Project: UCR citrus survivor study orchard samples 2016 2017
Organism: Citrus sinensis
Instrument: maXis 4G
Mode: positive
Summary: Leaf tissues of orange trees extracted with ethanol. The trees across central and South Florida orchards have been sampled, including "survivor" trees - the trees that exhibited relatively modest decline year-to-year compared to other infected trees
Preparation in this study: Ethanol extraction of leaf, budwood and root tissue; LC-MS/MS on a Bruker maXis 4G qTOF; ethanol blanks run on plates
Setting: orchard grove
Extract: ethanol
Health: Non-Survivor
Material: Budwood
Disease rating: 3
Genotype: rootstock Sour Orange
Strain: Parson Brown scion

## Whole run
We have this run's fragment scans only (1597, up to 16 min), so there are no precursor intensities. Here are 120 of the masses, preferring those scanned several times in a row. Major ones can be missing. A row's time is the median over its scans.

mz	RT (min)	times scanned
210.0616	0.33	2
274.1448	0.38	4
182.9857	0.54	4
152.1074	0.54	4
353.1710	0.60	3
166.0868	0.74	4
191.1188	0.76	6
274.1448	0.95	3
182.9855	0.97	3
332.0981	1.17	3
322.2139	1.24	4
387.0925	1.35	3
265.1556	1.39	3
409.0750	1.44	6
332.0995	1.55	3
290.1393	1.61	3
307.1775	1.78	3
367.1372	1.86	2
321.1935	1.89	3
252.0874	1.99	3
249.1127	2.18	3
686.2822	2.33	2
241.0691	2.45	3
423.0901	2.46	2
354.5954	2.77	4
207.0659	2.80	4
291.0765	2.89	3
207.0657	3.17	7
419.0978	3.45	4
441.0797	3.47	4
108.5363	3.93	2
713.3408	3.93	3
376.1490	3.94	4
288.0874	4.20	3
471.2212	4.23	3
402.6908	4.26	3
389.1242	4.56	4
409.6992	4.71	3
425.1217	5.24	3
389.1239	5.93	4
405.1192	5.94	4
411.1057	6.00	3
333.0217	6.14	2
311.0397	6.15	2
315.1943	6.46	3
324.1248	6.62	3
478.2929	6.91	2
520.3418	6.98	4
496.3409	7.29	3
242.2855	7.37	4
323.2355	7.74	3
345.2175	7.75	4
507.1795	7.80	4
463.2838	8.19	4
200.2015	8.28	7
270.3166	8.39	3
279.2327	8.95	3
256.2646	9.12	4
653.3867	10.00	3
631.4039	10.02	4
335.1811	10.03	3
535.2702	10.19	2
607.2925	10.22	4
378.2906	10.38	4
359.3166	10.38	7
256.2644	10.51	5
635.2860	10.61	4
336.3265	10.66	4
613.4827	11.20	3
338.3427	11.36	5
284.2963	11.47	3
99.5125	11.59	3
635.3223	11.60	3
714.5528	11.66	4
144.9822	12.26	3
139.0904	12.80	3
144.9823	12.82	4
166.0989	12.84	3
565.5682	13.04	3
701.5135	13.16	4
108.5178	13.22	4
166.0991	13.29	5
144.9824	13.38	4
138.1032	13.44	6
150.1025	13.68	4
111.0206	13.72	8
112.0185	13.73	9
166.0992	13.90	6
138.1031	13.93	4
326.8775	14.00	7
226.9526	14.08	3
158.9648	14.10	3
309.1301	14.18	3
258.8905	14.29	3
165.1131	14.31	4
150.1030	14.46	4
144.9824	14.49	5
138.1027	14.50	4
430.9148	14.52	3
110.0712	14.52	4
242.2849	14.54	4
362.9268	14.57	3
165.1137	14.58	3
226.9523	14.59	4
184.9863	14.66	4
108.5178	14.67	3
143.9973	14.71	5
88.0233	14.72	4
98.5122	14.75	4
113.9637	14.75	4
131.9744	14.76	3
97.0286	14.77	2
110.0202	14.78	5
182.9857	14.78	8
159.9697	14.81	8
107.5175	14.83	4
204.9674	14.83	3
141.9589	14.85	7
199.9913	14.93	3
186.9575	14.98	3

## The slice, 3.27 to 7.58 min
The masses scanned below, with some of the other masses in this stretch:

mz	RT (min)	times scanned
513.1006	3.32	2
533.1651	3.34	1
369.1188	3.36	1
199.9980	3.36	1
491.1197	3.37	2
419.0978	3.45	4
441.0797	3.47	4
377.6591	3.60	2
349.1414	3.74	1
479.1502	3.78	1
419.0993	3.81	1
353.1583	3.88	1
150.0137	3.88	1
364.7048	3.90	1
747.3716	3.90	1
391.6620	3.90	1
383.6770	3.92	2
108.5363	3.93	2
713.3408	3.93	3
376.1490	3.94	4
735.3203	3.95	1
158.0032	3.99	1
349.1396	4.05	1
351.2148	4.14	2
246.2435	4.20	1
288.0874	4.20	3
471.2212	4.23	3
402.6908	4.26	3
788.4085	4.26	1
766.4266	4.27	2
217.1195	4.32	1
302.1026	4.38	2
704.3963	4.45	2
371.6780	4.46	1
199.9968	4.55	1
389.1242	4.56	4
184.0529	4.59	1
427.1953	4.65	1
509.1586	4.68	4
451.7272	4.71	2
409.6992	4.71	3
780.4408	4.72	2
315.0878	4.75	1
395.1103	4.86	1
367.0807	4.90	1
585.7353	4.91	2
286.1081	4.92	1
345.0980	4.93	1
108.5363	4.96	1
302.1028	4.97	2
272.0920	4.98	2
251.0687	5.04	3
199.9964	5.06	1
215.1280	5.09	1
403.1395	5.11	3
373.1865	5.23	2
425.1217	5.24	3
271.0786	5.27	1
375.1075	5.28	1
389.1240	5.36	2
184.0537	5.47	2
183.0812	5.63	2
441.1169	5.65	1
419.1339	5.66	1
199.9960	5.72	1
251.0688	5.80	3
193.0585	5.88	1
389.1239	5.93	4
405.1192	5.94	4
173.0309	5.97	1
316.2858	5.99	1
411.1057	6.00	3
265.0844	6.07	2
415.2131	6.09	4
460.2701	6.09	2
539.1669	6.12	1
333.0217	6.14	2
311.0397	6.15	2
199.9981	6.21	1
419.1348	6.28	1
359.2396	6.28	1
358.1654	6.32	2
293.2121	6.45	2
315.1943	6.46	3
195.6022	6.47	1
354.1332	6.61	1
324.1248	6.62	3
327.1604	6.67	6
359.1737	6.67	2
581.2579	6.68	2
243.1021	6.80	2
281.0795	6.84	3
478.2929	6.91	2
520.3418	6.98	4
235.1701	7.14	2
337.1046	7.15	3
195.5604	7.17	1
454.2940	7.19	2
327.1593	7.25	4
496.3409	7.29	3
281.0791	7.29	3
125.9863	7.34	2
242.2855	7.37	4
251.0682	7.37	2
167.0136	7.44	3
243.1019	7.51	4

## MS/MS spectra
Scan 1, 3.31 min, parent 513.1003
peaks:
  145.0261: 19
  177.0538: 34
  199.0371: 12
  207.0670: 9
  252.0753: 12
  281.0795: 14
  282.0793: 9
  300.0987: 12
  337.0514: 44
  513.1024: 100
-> Best ion formula, uncertain: C23H22NaO12+.
Peak formulas, by exact mass:
145.0261 C7H6NaO2+
177.0538 C10H9O3+
513.1024 C23H22NaO12+ (precursor)

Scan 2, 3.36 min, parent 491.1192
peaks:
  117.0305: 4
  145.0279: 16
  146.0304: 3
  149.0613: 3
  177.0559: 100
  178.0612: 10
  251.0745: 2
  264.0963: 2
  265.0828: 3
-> Composition C23H23O12+; not identified further. Class: Cinnamic acids and derivatives.
Peak formulas, by exact mass:
145.0279 C9H5O2+
177.0559 C10H9O3+

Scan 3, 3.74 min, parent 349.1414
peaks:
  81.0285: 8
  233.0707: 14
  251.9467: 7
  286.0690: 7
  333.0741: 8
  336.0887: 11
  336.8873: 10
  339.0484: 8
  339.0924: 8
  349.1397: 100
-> Best ion formula, uncertain: C20H22NaO4+. This ion alone may not settle the call.

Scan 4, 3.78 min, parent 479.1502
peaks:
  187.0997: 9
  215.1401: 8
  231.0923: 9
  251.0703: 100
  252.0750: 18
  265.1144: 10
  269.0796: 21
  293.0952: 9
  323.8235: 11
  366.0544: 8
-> Best ion formula, uncertain: C28H24NaO6+. This scan alone may not settle the call.
Peak formulas, by exact mass:
251.0703 C16H11O3+

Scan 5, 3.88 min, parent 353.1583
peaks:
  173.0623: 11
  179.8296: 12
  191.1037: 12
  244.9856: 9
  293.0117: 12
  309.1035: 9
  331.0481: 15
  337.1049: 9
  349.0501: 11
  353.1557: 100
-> Best ion formula, uncertain: C16H26NaO7+. This ion alone may not settle the call.

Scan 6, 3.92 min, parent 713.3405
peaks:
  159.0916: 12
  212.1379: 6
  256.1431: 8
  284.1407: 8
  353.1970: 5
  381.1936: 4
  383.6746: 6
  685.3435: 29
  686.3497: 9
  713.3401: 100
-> C37H45N8O7+; most likely C37H44N8O7 as [M+H]+. No structure assigned. Class: Carboxylic acids and derivatives.
Chance of each structure for C37H44N8O7 [M+H]+:
CC1NC(=O)CNC(=O)CNC(=O)C(Cc2ccccc2)NC(=O)C(Cc2c[nH]c3ccccc23)NC(=O)C2CCCN2C(=O)C2CCCN2C1=O (in silico), p=21%
other, p=79%
Peak formulas, by exact mass:
159.0916 C10H11N2+
212.1379 C10H18N3O2+
256.1431 C15H18N3O+
685.3435 C36H45N8O6+
713.3401 C37H45N8O7+ (precursor)

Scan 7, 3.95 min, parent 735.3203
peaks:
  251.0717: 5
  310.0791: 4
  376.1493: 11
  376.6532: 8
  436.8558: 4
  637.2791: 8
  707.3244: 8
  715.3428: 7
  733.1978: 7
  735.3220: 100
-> Comes out with scan 6, and together they fit one molecule, C37H44N8O7, as [M+H]+ there and [M+Na]+ here. [M+Na]+ of C37H44N8O7; a weak lead is Citrusin II, CC1NC(=O)C2CCCN2C(=O)CNC(=O)CNC(=O)C(Cc2c[nH]c3ccccc23)NC(=O)C(Cc2ccccc2)NC(=O)C2CCCN2C1=O or something close to it. This scan alone may not settle the call.
Peak formulas, by exact mass:
707.3244 C36H44N8NaO6+
735.3220 C37H44N8NaO7+ (precursor)

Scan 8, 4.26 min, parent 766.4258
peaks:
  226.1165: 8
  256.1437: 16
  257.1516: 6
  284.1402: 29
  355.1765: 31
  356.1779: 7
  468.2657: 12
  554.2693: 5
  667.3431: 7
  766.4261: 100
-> C38H56N9O8+; most likely C38H55N9O8 as [M+H]+. No structure assigned. Class: Carboxylic acids and derivatives.
Peak formulas, by exact mass:
256.1437 C15H18N3O+
667.3431 C34H47N6O8+
766.4261 C38H56N9O8+ (precursor)

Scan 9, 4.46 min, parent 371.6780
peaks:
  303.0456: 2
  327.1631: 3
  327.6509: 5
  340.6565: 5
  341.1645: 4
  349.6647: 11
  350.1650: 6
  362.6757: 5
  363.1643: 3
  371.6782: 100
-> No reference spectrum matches. No formula scored well.

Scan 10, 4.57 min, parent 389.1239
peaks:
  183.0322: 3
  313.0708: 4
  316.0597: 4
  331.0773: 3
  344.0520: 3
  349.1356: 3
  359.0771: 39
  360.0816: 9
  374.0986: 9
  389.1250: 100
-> C20H21O8+; most likely C20H20O8 as [M+H]+. No structure assigned. Class: Flavonoids.
Peak formulas, by exact mass:
313.0708 C17H13O6+
359.0771 C18H15O8+
389.1250 C20H21O8+ (precursor)

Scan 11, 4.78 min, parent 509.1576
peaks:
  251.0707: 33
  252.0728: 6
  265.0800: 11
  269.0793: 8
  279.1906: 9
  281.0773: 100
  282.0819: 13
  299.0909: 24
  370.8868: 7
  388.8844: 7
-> [M+K]+ of C26H30O8; a weak lead is Limonin, CC1(C)OC2CC(=O)OCC23C1CC(=O)C1(C)C3CCC2(C)C(c3ccoc3)OC(=O)C3OC321 or something close to it. This ion alone may not settle the call.
Peak formulas, by exact mass:
251.0707 C16H11O3+
281.0773 C12H18KO5+

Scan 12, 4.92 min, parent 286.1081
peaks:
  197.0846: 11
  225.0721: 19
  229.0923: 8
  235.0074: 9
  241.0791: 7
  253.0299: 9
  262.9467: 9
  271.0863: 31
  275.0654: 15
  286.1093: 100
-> C16H16NO4+; most likely C16H15NO4 as [M+H]+. No structure assigned.

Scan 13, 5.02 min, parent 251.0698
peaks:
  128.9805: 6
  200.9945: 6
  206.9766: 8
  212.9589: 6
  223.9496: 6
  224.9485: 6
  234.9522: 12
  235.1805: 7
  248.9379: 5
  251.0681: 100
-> Best ion formula, uncertain: C14H12NaO3+. This ion alone may not settle the call.

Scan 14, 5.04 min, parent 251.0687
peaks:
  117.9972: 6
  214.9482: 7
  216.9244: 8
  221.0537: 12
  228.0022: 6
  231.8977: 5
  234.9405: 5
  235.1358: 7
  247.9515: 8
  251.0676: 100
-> Composition C14H12NaO3+; not identified further. This ion alone may not settle the call.

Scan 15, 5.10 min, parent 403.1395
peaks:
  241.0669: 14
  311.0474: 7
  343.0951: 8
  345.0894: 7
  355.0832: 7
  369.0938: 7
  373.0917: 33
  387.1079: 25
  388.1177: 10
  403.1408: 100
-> Likely Nobiletin, COc1ccc(-c2cc(=O)c3c(OC)c(OC)c(OC)c(OC)c3o2)cc1OC or a close isomer (C21H22O8, [M+H]+).
Chance of each structure for C21H22O8 [M+H]+:
Nobiletin, COc1ccc(-c2cc(=O)c3c(OC)c(OC)c(OC)c(OC)c3o2)cc1OC, p=27%
COc1ccc(OC)c(-c2cc(=O)c3c(OC)c(OC)c(OC)c(OC)c3o2)c1, p=5%
2-(2,6-dimethoxyphenyl)-5,6,7,8-tetramethoxychromen-4-one, COc1cccc(OC)c1-c1cc(=O)c2c(OC)c(OC)c(OC)c(OC)c2o1, p=5%
2,5,6,7,8-pentamethoxy-3-(2-methoxyphenyl)chromen-4-one, COc1ccccc1-c1c(OC)oc2c(OC)c(OC)c(OC)c(OC)c2c1=O, p=4%
Hexamethylquercetagetin, COc1ccc(-c2oc3cc(OC)c(OC)c(OC)c3c(=O)c2OC)cc1OC, p=4%
other, p=55%
Peak formulas, by exact mass:
355.0832 C19H15O7+
369.0938 C20H17O7+
373.0917 C19H17O8+
387.1079 C20H19O8+
403.1408 C21H23O8+ (precursor)

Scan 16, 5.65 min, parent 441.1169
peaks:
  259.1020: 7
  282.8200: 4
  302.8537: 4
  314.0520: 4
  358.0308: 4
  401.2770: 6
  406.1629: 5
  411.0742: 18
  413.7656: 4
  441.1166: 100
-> Composition C21H22NaO9+; not identified further. This scan alone may not settle the call.

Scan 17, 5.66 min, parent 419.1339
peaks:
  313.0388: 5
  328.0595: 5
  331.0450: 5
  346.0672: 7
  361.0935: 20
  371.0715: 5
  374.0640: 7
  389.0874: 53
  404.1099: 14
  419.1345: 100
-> [M+H]+ of C21H22O9; a weak lead is 7-Hydroxy-3,3',4',5,6,8-hexamethoxyflavone, COc1ccc(-c2oc3c(OC)c(O)c(OC)c(OC)c3c(=O)c2OC)cc1OC or something close to it. Class: Flavonoids.
Peak formulas, by exact mass:
331.0450 C16H11O8+
361.0935 C18H17O8+
389.0874 C19H17O9+
419.1345 C21H23O9+ (precursor)

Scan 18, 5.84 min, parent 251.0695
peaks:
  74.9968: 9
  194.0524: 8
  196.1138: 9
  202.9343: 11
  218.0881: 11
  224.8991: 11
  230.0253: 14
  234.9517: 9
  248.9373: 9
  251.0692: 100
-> Best ion formula, uncertain: C14H12NaO3+. This ion alone may not settle the call.

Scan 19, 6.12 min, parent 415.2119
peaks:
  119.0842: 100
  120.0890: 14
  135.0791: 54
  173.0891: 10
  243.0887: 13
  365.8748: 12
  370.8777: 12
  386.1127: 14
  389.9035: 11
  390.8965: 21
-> Composition C24H31O6+; not identified further.
Peak formulas, by exact mass:
119.0842 C9H11+
135.0791 C9H11O+

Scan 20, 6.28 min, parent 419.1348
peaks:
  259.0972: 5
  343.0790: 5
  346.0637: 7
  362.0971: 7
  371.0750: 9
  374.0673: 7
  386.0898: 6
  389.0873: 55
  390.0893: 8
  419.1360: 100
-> C21H23O9+; most likely C21H22O9 as [M+H]+. No structure assigned. Class: Flavonoids.
Chance of each structure for C21H22O9 [M+H]+:
Natsudaidain, COc1ccc(-c2oc3c(OC)c(OC)c(OC)c(OC)c3c(=O)c2O)cc1OC, p=7%
Gardenin A, COc1cc(-c2cc(=O)c3c(O)c(OC)c(OC)c(OC)c3o2)cc(OC)c1OC, p=4%
8-Hydroxy-3,5,7,3',4',5'-hexamethoxyflavone, COc1cc(-c2oc3c(O)c(OC)cc(OC)c3c(=O)c2OC)cc(OC)c1OC, p=3%
other, p=86%
Peak formulas, by exact mass:
259.0972 C15H15O4+
343.0790 C18H15O7+
371.0750 C19H15O8+
389.0873 C19H17O9+
419.1360 C21H23O9+ (precursor)

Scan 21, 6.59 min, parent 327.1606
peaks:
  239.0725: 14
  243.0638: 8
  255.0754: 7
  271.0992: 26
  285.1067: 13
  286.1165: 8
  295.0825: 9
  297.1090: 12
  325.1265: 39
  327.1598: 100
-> Best ion formula, uncertain: C20H23O4+. This scan alone may not settle the call.

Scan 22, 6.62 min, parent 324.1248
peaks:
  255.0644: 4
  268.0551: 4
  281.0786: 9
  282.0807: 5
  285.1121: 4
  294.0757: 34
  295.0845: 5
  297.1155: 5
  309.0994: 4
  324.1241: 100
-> Best ion formula, uncertain: C19H18NO4+. This scan alone may not settle the call.
Peak formulas, by exact mass:
255.0644 C15H11O4+
281.0786 C17H13O4+
285.1121 C17H17O4+
294.0757 C17H12NO4+
324.1241 C19H18NO4+ (precursor)

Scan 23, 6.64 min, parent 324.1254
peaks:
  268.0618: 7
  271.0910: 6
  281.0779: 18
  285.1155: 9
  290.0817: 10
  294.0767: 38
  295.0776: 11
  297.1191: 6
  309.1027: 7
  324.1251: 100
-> Best ion formula, uncertain: C19H18NO4+. This scan alone may not settle the call.
Peak formulas, by exact mass:
268.0618 C15H10NO4+
281.0779 C17H13O4+
290.0817 C18H12NO3+
294.0767 C17H12NO4+
324.1251 C19H18NO4+ (precursor)

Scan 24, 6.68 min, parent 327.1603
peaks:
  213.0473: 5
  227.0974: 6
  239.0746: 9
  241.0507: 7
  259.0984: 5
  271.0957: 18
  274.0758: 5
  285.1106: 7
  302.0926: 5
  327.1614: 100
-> Composition C20H23O4+; not identified further. This scan alone may not settle the call.

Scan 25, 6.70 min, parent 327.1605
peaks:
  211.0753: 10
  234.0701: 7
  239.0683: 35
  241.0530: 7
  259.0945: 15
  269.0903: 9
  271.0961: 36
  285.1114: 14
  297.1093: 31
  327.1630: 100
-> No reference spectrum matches. Tentative formulas, best first: C20H23O4+, score 0.51. Assuming C20H23O4+: assigned ions: 297.1093 C18H17O4+, 285.1114 C17H17O4+, 271.0961 C16H15O4+, 259.0945 C15H15O4+, 239.0683 C15H11O3+, 211.0753 C14H11O2+. Neutral losses: C3H6 to 285.1114, C4H8 to 271.0961.

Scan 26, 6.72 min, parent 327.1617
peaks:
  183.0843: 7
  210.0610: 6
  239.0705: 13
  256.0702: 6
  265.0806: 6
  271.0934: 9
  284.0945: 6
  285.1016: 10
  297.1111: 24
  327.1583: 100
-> Composition C20H23O4+; not identified further. This scan alone may not settle the call.

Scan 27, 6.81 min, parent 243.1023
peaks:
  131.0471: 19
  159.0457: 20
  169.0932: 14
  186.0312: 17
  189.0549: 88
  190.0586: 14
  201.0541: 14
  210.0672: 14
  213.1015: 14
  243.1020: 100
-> Best ion formula, uncertain: C15H15O3+. Class: Coumarins and derivatives.
Peak formulas, by exact mass:
189.0549 C11H9O3+
201.0541 C12H9O3+
243.1020 C15H15O3+ (precursor)

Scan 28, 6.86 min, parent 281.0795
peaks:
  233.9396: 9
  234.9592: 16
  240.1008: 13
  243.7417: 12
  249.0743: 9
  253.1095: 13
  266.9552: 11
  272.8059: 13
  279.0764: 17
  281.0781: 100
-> Best ion formula, uncertain: C15H14NaO4+. This ion alone may not settle the call.

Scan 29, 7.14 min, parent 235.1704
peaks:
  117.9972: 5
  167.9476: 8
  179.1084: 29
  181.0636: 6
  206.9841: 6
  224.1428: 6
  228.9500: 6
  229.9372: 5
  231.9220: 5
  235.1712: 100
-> Composition C15H23O2+; not identified further. This scan alone may not settle the call.

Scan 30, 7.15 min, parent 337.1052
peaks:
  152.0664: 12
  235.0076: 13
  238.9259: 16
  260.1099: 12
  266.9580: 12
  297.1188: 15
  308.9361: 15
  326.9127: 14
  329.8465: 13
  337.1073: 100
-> Best ion formula, uncertain: C18H18NaO5+. This ion alone may not settle the call. Some main peaks are unassigned, so the spectrum may be mixed.

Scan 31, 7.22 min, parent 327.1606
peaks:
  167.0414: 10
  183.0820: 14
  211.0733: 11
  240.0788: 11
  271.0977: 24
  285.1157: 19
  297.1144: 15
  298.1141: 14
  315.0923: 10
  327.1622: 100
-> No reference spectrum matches. No formula scored well. Neutral losses: C4H8 to 271.0977.

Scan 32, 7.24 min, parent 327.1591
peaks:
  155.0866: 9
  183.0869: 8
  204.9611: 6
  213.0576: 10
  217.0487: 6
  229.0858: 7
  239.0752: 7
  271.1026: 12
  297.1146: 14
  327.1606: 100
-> C20H23O4+; most likely C20H22O4 as [M+H]+. No structure assigned.

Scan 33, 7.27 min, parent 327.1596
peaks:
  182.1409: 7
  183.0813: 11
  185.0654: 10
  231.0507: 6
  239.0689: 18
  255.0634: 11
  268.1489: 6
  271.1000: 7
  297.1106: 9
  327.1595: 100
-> Best ion formula, uncertain: C20H23O4+.

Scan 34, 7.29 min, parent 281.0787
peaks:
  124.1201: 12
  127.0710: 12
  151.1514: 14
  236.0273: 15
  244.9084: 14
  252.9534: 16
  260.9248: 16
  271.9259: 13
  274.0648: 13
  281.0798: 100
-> Composition C15H14NaO4+; not identified further. This ion alone may not settle the call. Some main peaks are unassigned, so the spectrum may be mixed.

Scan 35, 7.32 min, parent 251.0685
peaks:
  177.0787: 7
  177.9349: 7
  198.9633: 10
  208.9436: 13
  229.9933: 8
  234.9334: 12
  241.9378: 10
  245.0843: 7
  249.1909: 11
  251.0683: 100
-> Composition C14H12NaO3+; not identified further. This ion alone may not settle the call.

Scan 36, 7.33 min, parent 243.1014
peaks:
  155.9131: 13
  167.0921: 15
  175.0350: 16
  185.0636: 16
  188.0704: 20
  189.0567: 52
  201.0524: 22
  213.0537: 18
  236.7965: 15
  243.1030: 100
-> Best ion formula, uncertain: C15H15O3+.

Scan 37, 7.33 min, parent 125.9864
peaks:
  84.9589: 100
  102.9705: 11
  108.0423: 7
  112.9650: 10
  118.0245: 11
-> Probably not a sample metabolite as such: calcium adduct ion, CaC3H4NO2+. This scan alone may not settle the call.

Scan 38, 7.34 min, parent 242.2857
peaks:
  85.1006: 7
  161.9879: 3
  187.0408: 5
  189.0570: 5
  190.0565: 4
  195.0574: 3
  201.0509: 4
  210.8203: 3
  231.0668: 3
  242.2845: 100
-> Best ion formula, uncertain: C16H36N+. This scan alone may not settle the call.

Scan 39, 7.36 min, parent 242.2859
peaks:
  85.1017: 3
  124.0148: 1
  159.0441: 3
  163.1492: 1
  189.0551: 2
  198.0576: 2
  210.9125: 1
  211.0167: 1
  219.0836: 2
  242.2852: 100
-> Composition C16H36N+; not identified further. This scan alone may not settle the call.

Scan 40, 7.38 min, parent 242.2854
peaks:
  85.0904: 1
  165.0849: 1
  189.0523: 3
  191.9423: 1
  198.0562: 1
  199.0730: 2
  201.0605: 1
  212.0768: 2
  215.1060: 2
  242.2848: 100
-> Best ion formula, uncertain: C16H36N+. This scan alone may not settle the call.

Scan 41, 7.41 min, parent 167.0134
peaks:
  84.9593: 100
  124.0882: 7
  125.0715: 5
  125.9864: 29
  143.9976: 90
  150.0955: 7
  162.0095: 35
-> Likely inorganic or metal-containing ion.

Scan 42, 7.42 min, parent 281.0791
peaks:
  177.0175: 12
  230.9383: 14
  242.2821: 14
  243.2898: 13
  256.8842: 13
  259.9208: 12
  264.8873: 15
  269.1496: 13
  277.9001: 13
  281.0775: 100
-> Composition C15H14NaO4+; not identified further. This ion alone may not settle the call. Some main peaks are unassigned, so the spectrum may be mixed.

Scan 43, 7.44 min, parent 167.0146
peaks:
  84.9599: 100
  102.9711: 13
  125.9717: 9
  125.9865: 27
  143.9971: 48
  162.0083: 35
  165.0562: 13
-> Probably not a sample metabolite as such: manganese adduct ion, MnC6H10NO+.

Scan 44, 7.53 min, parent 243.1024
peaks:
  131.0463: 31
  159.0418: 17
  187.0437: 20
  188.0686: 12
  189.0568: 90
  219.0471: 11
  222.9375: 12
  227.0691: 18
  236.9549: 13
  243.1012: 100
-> Best ion formula, uncertain: C15H15O3+. Some main peaks are unassigned, so the spectrum may be mixed.

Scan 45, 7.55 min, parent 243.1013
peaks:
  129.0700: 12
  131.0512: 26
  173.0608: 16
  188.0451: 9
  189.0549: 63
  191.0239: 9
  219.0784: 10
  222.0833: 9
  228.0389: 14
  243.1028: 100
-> Best ion formula, uncertain: C15H15O3+.

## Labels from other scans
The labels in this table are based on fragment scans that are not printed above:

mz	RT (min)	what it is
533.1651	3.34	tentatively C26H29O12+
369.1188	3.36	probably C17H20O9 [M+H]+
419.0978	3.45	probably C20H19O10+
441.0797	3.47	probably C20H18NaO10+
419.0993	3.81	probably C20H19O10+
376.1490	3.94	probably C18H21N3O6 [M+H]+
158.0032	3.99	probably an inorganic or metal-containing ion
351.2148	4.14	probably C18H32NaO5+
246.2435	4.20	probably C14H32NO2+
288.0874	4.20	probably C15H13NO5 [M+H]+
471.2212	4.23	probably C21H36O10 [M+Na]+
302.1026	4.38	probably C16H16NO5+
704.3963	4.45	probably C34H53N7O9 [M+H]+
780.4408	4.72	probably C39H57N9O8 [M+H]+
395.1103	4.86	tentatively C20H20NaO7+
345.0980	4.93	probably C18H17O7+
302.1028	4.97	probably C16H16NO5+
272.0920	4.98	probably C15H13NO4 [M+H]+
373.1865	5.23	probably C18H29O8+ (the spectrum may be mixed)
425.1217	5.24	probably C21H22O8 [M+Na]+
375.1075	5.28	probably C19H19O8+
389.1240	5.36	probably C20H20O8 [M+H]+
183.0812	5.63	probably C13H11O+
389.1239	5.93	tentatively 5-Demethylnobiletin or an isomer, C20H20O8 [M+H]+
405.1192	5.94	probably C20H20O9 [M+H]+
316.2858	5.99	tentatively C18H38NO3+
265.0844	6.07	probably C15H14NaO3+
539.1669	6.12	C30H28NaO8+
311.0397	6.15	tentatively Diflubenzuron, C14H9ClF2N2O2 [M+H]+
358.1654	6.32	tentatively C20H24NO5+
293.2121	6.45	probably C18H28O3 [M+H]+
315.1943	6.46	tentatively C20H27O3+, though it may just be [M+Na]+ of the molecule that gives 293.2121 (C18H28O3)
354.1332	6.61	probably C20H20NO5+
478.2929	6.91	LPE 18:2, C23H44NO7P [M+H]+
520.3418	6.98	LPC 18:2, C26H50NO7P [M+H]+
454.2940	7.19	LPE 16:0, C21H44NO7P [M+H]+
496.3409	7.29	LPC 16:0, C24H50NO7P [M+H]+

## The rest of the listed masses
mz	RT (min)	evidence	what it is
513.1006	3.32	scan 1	tentatively C23H22NaO12+
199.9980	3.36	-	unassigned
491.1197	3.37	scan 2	C23H23O12+
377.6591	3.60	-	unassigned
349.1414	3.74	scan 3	tentatively C20H22NaO4+
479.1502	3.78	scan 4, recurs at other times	tentatively C28H24NaO6+ (perhaps background, or a peak's tail)
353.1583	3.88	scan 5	tentatively C16H26NaO7+
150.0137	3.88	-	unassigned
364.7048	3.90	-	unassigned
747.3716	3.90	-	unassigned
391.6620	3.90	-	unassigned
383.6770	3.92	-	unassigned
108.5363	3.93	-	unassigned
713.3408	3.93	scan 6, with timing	probably [M+H]+ of the molecule that gives 735.3203 (tentatively Citrusin II or an isomer)
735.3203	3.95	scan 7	tentatively Citrusin II or an isomer, C37H44N8O7 [M+Na]+
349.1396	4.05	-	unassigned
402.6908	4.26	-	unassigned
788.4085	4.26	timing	probably [M+Na]+ of the molecule that gives 766.4266 (C38H55N9O8)
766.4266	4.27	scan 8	probably C38H55N9O8 [M+H]+
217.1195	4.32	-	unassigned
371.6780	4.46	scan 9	unassigned
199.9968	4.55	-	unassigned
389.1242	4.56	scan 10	probably C20H20O8 [M+H]+
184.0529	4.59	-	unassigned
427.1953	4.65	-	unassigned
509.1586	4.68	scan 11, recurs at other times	tentatively Limonin or an isomer, C26H30O8 [M+K]+ (perhaps background, or a peak's tail)
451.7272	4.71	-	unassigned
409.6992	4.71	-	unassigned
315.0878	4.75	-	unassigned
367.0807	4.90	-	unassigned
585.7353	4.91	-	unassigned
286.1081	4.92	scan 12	probably C16H15NO4 [M+H]+
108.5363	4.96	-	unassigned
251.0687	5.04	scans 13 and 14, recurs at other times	tentatively C14H12NaO3+ (perhaps background, or a peak's tail)
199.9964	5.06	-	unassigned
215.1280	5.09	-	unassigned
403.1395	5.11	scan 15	likely Nobiletin or an isomer, C21H22O8 [M+H]+
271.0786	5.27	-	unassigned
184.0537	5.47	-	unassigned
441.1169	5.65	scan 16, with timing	probably [M+Na]+ of the molecule that gives 419.1339 (tentatively 7-Hydroxy-3,3',4',5,6,8-hexamethoxyflavone or an isomer)
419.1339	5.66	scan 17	tentatively 7-Hydroxy-3,3',4',5,6,8-hexamethoxyflavone or an isomer, C21H22O9 [M+H]+
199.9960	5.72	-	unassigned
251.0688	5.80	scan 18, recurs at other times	tentatively C14H12NaO3+ (perhaps background, or a peak's tail)
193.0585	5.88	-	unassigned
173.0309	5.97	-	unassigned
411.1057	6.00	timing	probably [M+Na]+ of the molecule that gives 389.1239 (tentatively 5-Demethylnobiletin or an isomer)
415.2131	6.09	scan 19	C24H31O6+
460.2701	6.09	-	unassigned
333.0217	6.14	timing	probably [M+Na]+ of the molecule that gives 311.0397 (tentatively Diflubenzuron)
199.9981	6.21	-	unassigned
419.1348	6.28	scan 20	probably C21H22O9 [M+H]+
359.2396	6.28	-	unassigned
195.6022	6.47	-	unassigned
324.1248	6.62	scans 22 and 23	tentatively C19H18NO4+
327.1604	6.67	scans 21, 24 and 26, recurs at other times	tentatively C20H23O4+ (perhaps background, or a peak's tail)
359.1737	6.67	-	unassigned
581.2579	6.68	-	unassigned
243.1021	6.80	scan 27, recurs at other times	tentatively C15H15O3+ (perhaps background, or a peak's tail)
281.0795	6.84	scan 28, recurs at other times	tentatively C15H14NaO4+ (perhaps background, or a peak's tail)
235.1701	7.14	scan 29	probably C15H23O2+
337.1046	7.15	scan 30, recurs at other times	tentatively C18H18NaO5+ (the spectrum may be mixed) (perhaps background, or a peak's tail)
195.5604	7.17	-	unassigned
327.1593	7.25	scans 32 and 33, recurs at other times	probably C20H22O4 [M+H]+ (perhaps background, or a peak's tail)
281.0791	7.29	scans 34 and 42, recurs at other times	probably C15H14NaO4+ (the spectrum may be mixed) (perhaps background, or a peak's tail)
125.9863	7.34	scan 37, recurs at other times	probably a calcium adduct ion (perhaps background, or a peak's tail)
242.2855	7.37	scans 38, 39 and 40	tentatively C16H36N+
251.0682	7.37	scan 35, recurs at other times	probably C14H12NaO3+ (perhaps background, or a peak's tail)
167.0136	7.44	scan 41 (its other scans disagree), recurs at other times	probably an inorganic or metal-containing ion (perhaps background, or a peak's tail)
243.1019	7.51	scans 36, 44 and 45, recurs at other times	tentatively C15H15O3+ (perhaps background, or a peak's tail)

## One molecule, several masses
- At 3.95 min, 2 masses probably come from one molecule, tentatively Citrusin II or an isomer (C37H44N8O7): 735.3203 [M+Na]+ and 713.3408 [M+H]+.
- At 4.27 min, 2 masses probably come from one molecule, C38H55N9O8: 766.4266 [M+H]+ and 788.4085 [M+Na]+.
- At 5.66 min, 2 masses probably come from one molecule, tentatively 7-Hydroxy-3,3',4',5,6,8-hexamethoxyflavone or an isomer (C21H22O9): 419.1339 [M+H]+ and 441.1169 [M+Na]+.
- At 5.93 min, 2 masses probably come from one molecule, tentatively 5-Demethylnobiletin or an isomer (C20H20O8): 389.1239 [M+H]+ and 411.1057 [M+Na]+.
- At 6.15 min, 2 masses probably come from one molecule, tentatively Diflubenzuron (C14H9ClF2N2O2): 311.0397 [M+H]+ and 333.0217 [M+Na]+.